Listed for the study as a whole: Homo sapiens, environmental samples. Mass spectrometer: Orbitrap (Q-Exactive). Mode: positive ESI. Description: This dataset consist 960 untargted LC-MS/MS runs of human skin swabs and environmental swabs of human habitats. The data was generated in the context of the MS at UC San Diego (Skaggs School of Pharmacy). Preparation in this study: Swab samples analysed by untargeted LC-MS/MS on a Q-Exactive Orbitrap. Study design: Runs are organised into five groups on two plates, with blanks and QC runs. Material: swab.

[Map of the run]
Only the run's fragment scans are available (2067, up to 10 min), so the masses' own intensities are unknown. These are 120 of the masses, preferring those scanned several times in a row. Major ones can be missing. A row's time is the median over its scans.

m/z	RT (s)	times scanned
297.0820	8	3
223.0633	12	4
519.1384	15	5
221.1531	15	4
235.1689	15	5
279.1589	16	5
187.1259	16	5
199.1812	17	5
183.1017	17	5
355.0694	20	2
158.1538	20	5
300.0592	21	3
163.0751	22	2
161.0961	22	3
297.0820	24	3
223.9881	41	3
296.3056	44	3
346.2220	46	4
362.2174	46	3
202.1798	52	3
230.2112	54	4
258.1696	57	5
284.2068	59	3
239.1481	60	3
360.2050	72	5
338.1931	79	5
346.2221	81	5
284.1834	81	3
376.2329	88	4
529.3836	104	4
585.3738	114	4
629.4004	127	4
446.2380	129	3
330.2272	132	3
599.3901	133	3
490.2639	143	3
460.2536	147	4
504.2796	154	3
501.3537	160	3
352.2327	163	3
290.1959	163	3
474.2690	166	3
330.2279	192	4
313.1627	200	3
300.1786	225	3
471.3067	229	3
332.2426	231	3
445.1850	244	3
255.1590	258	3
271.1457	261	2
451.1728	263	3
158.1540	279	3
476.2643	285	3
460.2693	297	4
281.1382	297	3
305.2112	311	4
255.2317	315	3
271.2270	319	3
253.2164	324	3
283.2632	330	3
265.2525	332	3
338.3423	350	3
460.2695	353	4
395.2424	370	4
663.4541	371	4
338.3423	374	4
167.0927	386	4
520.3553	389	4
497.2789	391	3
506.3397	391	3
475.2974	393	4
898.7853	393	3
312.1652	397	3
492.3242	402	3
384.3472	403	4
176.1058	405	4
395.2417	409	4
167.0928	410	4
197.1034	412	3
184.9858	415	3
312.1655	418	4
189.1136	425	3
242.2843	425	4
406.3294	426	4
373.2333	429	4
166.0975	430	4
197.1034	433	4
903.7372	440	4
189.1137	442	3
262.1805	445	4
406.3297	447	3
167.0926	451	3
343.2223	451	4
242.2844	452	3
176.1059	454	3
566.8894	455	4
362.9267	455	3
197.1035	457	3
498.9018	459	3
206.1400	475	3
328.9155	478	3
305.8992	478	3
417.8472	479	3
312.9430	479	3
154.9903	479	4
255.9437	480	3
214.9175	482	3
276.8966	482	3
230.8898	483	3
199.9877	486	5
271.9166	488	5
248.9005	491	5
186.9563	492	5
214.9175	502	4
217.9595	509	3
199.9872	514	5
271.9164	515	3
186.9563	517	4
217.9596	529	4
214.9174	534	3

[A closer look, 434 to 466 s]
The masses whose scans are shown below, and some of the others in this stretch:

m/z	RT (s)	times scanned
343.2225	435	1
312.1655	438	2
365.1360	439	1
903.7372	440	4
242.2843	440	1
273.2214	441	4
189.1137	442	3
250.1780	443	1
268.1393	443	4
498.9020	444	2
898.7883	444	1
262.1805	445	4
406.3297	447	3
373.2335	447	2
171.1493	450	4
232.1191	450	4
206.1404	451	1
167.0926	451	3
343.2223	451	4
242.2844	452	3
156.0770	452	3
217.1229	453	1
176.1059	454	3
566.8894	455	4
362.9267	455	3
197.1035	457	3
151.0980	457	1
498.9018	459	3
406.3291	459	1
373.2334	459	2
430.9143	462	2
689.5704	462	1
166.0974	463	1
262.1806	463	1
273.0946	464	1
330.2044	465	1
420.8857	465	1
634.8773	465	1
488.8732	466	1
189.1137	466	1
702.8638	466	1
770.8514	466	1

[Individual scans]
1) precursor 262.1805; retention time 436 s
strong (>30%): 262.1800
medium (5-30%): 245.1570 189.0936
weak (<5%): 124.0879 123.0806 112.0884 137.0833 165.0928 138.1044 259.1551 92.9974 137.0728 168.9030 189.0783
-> Best ion formula, uncertain: C16H24NO2+.

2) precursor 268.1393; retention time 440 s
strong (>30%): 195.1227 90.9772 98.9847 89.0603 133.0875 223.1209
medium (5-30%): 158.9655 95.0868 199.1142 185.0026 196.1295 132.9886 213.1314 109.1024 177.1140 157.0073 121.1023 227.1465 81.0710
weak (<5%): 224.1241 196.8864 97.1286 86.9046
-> Best ion formula, uncertain: C10H22NO7+. This spectrum alone may not be enough to confirm it. Much of the strong signal is not assigned to this ion.

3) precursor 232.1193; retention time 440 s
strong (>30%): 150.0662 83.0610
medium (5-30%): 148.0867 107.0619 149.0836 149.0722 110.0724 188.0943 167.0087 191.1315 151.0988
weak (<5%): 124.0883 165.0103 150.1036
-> Best ion formula, uncertain: C11H14N5O+. Another ion of the same compound would help confirm this.

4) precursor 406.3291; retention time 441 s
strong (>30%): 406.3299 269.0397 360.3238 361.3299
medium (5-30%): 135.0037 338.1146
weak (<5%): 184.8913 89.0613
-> Ion formula C23H45NNaO3+; adduct and structure open. This scan alone may not settle the call.

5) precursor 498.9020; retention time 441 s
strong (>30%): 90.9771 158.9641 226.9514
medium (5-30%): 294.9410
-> Reads as salt cluster ion.

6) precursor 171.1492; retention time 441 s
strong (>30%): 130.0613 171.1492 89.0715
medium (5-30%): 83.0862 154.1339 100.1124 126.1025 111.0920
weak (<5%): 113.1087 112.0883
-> Ion C9H19N2O+, likely [M+H]+ of C9H18N2O; structure open. Much of the strong signal is not assigned to this ion.

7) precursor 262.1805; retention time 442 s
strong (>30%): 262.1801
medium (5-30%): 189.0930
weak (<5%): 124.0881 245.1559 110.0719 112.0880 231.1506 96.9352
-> Ion formula C16H24NO2+; adduct and structure open. This scan alone may not settle the call.

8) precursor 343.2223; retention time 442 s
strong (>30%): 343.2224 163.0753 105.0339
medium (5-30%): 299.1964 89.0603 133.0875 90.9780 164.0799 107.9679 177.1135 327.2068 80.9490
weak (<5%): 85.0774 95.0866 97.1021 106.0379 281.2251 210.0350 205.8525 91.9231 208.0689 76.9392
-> Tentative formulas, best first: C17H31N2O5+, score 0.42. Small ions: 97.1021 C7H13+, 95.0866 C7H11+, 89.0603 C4H9O2+. Possible markers: 89.0603 (polyethylene glycol unit).

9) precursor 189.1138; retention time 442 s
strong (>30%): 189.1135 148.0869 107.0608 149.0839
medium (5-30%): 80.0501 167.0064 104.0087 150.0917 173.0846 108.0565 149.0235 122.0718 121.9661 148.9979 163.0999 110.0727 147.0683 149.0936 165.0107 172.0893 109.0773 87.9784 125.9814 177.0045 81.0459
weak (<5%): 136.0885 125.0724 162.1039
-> Best ion formula, uncertain: C10H13N4+.

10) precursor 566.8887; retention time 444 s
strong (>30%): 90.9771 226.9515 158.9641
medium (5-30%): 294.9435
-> Reads as salt cluster ion.

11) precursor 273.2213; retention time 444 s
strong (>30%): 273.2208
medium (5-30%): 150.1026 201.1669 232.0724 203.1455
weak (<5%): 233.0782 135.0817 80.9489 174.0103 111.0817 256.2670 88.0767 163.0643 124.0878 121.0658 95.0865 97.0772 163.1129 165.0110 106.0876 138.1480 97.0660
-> Best ion formula, uncertain: C19H29O+. This scan alone may not settle the call.

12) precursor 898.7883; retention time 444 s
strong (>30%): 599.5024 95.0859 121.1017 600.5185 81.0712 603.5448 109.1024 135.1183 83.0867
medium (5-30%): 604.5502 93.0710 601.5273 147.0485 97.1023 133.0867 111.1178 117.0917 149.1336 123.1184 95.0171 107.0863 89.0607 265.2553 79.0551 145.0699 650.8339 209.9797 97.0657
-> Ion formula C57H104NO6+; adduct and structure open. Likely class: Glycerolipids. This scan alone may not settle the call.

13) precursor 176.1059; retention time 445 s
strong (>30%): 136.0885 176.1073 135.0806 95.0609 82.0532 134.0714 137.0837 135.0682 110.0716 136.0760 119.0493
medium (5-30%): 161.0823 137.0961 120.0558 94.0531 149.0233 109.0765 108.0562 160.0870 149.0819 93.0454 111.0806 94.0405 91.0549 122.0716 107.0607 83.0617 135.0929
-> Small ions: 160.0870 C9H10N3+, 134.0714 C7H8N3+, 120.0558 C6H6N3+, 110.0716 C5H8N3+, 109.0765 C6H9N2+. Possible markers: 110.0716 (histidine immonium).

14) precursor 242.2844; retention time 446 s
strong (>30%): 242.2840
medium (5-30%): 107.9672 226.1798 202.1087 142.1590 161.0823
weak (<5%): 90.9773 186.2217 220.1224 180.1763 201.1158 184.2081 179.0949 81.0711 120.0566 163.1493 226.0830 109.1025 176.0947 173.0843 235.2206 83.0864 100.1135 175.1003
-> Ion formula C16H36N+; adduct and structure open.

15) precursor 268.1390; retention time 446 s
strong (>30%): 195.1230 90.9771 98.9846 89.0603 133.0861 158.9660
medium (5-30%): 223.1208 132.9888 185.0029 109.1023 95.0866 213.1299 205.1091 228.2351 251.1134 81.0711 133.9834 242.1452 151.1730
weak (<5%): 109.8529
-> Small ions: 109.1023 C8H13+, 95.0866 C7H11+, 89.0603 C4H9O2+. Possible markers: 89.0603 (polyethylene glycol unit).

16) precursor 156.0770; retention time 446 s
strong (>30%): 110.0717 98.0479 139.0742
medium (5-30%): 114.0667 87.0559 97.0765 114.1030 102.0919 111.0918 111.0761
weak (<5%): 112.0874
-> Likely histidine, NC(Cc1c[nH]cn1)C(=O)O (C6H9N3O2, [M+H]+).
Chance of each structure for C6H9N3O2 [M+H]+: histidine, NC(Cc1c[nH]cn1)C(=O)O (0.75); something else (0.25)

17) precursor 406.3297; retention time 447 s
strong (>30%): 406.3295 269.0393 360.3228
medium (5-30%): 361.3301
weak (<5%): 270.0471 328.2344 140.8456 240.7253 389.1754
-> Ion formula C23H45NNaO3+; adduct and structure open. This scan alone may not settle the call.

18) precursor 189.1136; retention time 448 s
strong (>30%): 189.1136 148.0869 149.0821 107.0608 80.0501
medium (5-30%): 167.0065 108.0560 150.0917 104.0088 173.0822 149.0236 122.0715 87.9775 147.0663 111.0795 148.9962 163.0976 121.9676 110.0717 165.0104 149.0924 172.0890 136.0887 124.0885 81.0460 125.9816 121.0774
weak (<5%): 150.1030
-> Best ion formula, uncertain: C10H13N4+.

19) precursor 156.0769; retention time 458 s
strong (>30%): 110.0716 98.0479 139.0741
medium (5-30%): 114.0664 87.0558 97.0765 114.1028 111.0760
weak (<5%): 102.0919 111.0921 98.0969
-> Ion C6H10N3O2+, likely [M+H]+ of C6H9N3O2; structure open.

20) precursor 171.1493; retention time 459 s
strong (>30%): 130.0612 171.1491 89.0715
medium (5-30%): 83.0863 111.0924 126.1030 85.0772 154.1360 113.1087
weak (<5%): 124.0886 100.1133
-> Best ion formula, uncertain: C9H19N2O+. This scan alone may not settle the call.

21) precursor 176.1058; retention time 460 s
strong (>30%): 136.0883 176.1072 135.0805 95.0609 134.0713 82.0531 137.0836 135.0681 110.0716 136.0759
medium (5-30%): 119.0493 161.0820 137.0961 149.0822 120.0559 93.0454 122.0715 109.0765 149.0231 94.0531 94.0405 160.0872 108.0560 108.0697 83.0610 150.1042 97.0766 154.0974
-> Small ions: 134.0713 C7H8N3+, 122.0715 C6H8N3+, 120.0559 C6H6N3+, 110.0716 C5H8N3+, 109.0765 C6H9N2+. Possible markers: 110.0716 (histidine immonium).

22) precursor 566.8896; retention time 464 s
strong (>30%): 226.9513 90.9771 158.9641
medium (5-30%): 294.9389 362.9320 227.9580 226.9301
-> Reads as salt cluster ion.

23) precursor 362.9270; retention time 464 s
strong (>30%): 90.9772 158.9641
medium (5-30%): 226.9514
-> Reads as salt cluster ion.

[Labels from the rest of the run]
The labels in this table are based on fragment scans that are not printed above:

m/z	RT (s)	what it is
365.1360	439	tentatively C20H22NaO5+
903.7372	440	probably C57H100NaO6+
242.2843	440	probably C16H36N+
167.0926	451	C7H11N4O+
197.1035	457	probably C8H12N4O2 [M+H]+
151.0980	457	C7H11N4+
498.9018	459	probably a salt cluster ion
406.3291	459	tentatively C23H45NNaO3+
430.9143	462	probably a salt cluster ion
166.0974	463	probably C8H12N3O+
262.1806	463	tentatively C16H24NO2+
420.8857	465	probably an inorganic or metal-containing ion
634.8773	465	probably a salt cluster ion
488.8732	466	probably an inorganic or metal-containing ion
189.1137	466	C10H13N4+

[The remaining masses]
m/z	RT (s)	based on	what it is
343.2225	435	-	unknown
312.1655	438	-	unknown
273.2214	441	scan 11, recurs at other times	tentatively C19H29O+ (perhaps background, or a peak's tail)
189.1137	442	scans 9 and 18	tentatively C10H13N4+
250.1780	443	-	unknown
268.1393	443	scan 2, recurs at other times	tentatively C10H22NO7+ (the spectrum may be mixed) (perhaps background, or a peak's tail)
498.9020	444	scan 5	probably a salt cluster ion
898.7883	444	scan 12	probably C57H104NO6+
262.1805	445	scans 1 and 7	tentatively C16H24NO2+
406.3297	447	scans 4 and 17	probably C23H45NNaO3+
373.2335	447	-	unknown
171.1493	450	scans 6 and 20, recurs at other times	probably C9H18N2O [M+H]+ (the spectrum may be mixed) (perhaps background, or a peak's tail)
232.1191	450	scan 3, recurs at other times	tentatively C11H14N5O+ (perhaps background, or a peak's tail)
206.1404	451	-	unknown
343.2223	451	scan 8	unknown
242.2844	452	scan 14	probably C16H36N+
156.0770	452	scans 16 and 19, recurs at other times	likely histidine, C6H9N3O2 [M+H]+ (perhaps background, or a peak's tail)
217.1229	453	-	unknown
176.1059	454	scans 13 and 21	unknown
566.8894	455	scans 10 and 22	probably a salt cluster ion
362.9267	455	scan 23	probably a salt cluster ion
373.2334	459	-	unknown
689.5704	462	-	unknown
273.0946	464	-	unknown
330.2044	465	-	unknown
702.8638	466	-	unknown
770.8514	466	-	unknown